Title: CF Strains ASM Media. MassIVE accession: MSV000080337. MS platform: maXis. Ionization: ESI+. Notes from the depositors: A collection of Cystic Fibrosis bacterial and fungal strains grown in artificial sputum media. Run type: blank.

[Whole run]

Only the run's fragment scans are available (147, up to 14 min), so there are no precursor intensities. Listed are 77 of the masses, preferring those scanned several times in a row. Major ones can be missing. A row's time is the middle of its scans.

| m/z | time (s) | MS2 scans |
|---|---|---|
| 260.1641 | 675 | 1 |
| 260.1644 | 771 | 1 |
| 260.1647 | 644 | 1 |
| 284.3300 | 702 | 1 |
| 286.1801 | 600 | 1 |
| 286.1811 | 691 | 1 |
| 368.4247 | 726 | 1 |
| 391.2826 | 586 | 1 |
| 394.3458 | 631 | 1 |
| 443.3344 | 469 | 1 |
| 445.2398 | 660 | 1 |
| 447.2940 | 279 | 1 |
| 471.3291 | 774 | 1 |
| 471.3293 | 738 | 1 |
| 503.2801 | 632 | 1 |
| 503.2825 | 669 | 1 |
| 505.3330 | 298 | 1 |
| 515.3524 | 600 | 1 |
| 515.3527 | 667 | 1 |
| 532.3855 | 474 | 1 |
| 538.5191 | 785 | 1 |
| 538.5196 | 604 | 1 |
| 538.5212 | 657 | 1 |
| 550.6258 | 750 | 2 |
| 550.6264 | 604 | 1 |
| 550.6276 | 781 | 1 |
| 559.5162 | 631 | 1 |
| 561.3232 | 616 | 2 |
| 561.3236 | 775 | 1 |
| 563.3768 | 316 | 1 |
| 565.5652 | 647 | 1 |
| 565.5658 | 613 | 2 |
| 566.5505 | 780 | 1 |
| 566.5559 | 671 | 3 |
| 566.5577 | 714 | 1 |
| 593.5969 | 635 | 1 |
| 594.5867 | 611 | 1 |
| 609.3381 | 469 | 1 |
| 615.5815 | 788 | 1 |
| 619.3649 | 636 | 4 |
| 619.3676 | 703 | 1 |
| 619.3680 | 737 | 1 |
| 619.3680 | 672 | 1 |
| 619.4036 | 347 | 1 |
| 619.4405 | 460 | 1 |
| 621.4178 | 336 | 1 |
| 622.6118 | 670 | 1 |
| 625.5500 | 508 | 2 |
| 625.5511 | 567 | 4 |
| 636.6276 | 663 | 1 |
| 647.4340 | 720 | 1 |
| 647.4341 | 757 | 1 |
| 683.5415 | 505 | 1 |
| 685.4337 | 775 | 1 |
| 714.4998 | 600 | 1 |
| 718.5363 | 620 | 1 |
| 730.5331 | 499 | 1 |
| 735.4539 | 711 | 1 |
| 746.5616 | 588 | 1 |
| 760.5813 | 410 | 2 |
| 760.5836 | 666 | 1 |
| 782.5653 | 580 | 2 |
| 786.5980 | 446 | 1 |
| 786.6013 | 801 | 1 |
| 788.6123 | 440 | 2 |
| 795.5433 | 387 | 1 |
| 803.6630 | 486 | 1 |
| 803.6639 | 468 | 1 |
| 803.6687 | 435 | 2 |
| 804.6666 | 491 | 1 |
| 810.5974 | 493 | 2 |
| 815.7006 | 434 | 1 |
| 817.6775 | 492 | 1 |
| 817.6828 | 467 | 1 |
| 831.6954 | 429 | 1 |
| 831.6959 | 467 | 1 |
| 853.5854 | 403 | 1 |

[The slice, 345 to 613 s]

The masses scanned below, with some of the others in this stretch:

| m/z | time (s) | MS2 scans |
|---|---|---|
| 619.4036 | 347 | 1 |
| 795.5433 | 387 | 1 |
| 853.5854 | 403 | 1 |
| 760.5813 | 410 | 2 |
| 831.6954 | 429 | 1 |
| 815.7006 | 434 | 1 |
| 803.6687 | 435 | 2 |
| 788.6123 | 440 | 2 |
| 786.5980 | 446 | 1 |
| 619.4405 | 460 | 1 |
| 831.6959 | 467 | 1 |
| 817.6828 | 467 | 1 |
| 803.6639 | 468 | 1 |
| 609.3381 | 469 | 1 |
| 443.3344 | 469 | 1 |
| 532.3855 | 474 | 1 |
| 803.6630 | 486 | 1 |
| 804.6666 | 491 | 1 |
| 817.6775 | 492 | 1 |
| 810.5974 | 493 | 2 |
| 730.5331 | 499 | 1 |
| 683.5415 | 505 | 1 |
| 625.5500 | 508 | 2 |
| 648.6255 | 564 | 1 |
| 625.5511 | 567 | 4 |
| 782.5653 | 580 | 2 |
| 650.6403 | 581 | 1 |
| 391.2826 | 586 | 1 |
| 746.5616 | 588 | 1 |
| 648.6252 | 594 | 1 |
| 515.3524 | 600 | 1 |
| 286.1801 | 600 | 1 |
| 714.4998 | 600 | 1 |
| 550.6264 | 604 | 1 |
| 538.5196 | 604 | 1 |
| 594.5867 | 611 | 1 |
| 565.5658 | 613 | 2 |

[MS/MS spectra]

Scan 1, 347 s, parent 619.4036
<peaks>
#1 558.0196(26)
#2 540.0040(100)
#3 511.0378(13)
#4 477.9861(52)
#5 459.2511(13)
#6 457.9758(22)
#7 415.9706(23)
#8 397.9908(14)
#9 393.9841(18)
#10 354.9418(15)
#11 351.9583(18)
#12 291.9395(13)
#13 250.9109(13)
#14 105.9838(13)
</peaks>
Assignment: Ion formula probably C39H55O6+. The call may need more than this one scan. Some main peaks are unassigned, so the spectrum may be mixed.

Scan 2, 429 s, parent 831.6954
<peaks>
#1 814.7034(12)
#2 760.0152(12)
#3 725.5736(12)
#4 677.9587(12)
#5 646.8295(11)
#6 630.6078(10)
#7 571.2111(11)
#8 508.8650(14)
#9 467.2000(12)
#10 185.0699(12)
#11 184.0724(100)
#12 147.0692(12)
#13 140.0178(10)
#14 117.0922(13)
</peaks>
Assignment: Ion formula probably C47H96N2O7P+.
Fragment ions:
- 117.0922: C6H13O2+
- 184.0724: C5H15NO4P+

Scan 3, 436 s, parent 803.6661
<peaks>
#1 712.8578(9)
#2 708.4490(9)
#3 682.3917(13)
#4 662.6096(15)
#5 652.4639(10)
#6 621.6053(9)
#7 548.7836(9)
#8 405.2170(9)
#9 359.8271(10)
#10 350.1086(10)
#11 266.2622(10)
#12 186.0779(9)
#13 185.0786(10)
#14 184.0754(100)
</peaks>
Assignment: Ion formula probably C45H92N2O7P+. Likely class: Glycerophospholipids.
Fragment ions:
- 184.0754: C12H10NO+
- 662.6096: C42H80NO4+

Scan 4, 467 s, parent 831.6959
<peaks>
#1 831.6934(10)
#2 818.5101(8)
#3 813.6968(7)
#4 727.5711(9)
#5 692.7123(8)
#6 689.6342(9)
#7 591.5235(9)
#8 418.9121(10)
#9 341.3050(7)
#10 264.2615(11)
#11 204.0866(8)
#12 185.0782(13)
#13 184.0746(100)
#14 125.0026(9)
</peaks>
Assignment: C47H96N2O7P+; most likely C47H95N2O7P as [M+H]+. No structure assigned. Likely class: Glycerophospholipids.
Fragment ions:
- 341.3050: C21H41O3+
- 831.6934: C47H96N2O7P+ precursor

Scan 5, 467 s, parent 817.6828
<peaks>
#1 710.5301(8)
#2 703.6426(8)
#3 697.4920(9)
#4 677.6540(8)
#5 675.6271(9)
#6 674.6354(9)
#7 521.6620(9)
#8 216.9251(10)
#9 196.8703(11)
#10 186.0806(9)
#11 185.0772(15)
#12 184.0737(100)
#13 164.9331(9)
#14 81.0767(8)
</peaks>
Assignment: A weak lead: PC O-38:2, C46H90NO7P, [M+NH4]+.
Fragment ions:
- 184.0737: C5H15NO4P+
- 677.6540: C43H85N2O3+ (loss of C3H9O4P)

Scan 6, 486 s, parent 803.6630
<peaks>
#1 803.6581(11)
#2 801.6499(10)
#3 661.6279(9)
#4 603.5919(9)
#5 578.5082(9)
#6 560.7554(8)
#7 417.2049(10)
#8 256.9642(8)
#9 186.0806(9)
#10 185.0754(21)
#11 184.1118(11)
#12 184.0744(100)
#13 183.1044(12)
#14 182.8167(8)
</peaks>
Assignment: Ion formula probably C45H92N2O7P+.
Fragment ions:
- 184.1118: C13H14N+
- 803.6581: C45H92N2O7P+ precursor

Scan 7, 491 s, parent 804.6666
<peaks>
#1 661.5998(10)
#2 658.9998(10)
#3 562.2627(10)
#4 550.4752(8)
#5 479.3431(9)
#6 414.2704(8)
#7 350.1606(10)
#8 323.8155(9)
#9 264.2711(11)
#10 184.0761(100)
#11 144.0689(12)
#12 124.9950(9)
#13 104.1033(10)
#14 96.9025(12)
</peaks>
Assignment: Ion formula probably C45H92N2O7P+.

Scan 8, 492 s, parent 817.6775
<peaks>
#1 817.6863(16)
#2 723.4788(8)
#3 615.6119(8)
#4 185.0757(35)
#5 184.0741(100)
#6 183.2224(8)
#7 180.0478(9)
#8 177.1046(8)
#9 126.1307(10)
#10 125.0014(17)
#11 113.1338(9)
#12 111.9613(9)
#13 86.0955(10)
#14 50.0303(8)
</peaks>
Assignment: Ion formula probably C46H94N2O7P+.
Fragment ions:
- 86.0955: C5H12N+
- 113.1338: C8H17+
- 184.0741: C5H15NO4P+
- 615.6119: C42H79O2+
- 817.6863: C46H94N2O7P+ precursor

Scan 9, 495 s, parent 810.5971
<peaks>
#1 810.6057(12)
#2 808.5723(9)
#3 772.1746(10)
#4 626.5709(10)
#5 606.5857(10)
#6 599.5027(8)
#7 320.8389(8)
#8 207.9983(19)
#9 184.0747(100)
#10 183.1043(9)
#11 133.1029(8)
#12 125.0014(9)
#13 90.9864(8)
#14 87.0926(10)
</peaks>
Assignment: Likely the lipid PC 38:4 (C46H84NO8P, [M+H]+).
Fragment ions:
- 599.5027: C39H67O4+
- 810.6057: C46H85NO8P+ precursor

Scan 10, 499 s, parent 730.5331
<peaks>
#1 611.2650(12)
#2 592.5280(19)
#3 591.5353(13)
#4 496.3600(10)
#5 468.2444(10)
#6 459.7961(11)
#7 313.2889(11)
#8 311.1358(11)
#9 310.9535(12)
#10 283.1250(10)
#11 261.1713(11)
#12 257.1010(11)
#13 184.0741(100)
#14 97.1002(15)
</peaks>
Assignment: A weak lead: PC 32:2, C40H76NO8P, [M+H]+. A better scan would help confirm this.
Fragment ions:
- 97.1002: C7H13+
- 184.0741: C5H15NO4P+
- 261.1713: C13H25O5+
- 313.2889: C23H37+
- 591.5353: C38H71O4+ (loss of C2H6NO4P)
- 592.5280: C37H70NO4+ (loss of C3H7O4P)

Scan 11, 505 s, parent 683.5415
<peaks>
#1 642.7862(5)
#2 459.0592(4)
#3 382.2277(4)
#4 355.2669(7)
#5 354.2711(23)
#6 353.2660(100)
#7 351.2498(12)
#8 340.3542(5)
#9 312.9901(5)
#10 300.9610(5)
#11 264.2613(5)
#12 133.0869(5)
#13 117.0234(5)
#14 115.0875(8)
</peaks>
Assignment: The ion is C38H76NaO8+. A better scan would help confirm this.
Fragment ions:
- 351.2498: C19H36NaO4+

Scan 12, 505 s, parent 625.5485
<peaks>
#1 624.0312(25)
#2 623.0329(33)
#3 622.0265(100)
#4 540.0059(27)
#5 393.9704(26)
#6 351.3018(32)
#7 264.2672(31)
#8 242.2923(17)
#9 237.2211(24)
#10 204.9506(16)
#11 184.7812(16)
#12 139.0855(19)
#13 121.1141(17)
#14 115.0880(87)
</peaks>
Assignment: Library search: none. No formula scored well. By mass alone: 115.0880 C5H11N2O+.

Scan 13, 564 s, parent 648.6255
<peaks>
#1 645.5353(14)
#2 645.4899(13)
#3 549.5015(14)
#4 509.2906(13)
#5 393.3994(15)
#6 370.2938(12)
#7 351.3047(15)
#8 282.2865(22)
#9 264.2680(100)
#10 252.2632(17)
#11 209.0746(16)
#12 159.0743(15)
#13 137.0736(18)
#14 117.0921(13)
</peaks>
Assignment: The ion is C42H82NO3+. A better scan would help confirm this. Some main peaks are unassigned, so the spectrum may be mixed.

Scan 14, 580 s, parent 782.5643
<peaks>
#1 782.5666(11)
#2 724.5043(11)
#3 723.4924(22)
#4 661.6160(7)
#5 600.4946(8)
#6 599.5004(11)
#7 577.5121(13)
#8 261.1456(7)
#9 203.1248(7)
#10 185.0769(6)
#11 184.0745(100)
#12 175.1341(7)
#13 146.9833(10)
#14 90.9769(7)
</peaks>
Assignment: Ion formula probably C42H82NNaO8P+. Likely class: Glycerophospholipids.
Fragment ions:
- 146.9833: C4H4O4P+
- 175.1341: C9H19O3+
- 261.1456: C14H22NaO3+
- 600.4946: C36H67NNaO4+ (loss of C6H15O4P)
- 661.6160: C41H82NaO4+ (loss of CNO4P)
- 723.4924: C39H73NaO8P+ (loss of C3H9N)
- 782.5666: C42H82NNaO8P+ precursor

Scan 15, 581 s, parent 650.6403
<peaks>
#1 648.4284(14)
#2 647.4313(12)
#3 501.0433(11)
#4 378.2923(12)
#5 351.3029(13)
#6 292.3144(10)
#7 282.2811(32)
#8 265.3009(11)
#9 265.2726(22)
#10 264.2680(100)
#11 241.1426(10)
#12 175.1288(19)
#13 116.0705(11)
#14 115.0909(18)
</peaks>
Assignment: A weak lead: Cer 42:1;O2, C42H83NO3, [M+H]+.

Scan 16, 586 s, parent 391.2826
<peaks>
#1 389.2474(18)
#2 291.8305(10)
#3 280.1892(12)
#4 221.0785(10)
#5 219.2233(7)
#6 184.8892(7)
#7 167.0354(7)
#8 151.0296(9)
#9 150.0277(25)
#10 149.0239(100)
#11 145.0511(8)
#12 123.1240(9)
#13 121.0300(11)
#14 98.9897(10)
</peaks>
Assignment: C24H39O4+; most likely C24H38O4 as [M+H]+. No structure assigned. Likely class: Benzene and substituted derivatives.
Fragment ions:
- 149.0239: C8H5O3+

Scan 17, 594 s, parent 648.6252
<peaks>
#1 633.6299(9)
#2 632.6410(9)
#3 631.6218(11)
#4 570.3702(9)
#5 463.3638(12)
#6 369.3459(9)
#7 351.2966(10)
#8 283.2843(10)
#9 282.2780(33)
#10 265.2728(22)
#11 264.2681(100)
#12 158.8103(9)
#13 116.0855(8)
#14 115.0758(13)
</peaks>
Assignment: Likely the lipid Cer 42:2;O2 (C42H81NO3, [M+H]+).
Fragment ions:
- 115.0758: C6H11O2+
- 264.2681: C18H34N+
- 282.2780: C18H36NO+

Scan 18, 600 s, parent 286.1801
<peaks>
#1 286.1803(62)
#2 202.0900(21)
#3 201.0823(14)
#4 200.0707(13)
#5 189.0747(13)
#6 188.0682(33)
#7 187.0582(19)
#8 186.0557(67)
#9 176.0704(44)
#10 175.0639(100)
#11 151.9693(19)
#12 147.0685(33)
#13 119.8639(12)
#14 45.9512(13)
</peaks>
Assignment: C18H24NO2+; most likely C18H23NO2 as [M+H]+. No structure assigned.
Fragment ions:
- 176.0704: C10H10NO2+ (loss of C8H14)
- 186.0557: C11H8NO2+ (loss of C7H16)
- 200.0707: C12H10NO2+ (loss of C6H14)
- 286.1803: C18H24NO2+ precursor
Chance of each structure for C18H23NO2 [M+H]+:
- 1-hydroxy-2-(non-1-en-1-yl)quinolin-4-one, CCCCCCCC=Cc1cc(=O)c2ccccc2n1O, p=20%
- 1-hydroxy-2-[(E)-non-2-enyl]quinolin-4-one, CCCCCCC=CCc1cc(=O)c2ccccc2n1O, p=5%
- none of these, p=75%

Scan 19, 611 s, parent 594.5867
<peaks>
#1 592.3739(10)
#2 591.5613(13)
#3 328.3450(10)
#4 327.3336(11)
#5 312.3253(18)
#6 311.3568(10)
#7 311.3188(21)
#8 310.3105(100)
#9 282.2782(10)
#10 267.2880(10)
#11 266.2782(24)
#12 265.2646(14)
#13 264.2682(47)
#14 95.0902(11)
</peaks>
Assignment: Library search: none. Ranked ion formulas (unconfirmed): C38H76NO3+ 0.22.

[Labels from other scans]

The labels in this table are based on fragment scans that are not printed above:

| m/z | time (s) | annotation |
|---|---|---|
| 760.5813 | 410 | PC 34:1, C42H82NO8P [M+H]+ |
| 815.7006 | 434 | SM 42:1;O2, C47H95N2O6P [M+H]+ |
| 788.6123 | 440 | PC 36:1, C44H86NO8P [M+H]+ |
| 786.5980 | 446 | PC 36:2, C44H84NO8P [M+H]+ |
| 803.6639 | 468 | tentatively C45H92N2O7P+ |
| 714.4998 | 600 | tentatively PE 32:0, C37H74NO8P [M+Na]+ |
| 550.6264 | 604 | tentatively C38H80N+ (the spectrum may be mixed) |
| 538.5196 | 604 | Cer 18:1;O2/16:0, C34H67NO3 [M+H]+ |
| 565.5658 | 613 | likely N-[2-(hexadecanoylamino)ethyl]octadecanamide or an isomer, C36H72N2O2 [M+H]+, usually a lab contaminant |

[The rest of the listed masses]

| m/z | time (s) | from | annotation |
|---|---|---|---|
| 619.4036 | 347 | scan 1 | tentatively C39H55O6+ (the spectrum may be mixed) |
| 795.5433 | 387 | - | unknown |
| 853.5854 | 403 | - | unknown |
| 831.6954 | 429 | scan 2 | tentatively C47H96N2O7P+ |
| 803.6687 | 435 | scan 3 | tentatively C45H92N2O7P+ |
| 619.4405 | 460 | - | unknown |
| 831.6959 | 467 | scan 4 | probably C47H95N2O7P [M+H]+ |
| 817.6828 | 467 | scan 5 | tentatively PC O-38:2, C46H90NO7P [M+NH4]+ |
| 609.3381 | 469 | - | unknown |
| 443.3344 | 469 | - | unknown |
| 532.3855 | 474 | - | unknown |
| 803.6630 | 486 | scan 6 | tentatively C45H92N2O7P+ |
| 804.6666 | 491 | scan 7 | perhaps an isotope peak of C45H92N2O7P+ |
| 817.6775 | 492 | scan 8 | tentatively C46H94N2O7P+ |
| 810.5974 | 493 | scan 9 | likely PC 38:4, C46H84NO8P [M+H]+ |
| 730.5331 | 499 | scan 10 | tentatively PC 32:2, C40H76NO8P [M+H]+ |
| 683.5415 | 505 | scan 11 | probably C38H76NaO8+ |
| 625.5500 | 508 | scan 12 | unknown |
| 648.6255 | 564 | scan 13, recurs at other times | probably C42H82NO3+ (the spectrum may be mixed) (perhaps background, or a peak's tail) |
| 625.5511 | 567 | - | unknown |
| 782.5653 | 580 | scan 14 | tentatively C42H82NNaO8P+ |
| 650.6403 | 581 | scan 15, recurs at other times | tentatively Cer 42:1;O2, C42H83NO3 [M+H]+ (perhaps background, or a peak's tail) |
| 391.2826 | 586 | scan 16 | probably C24H38O4 [M+H]+ |
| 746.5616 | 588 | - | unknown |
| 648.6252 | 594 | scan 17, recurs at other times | likely Cer 42:2;O2, C42H81NO3 [M+H]+ (perhaps background, or a peak's tail) |
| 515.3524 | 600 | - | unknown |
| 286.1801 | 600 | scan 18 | probably C18H23NO2 [M+H]+ |
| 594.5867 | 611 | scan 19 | unknown |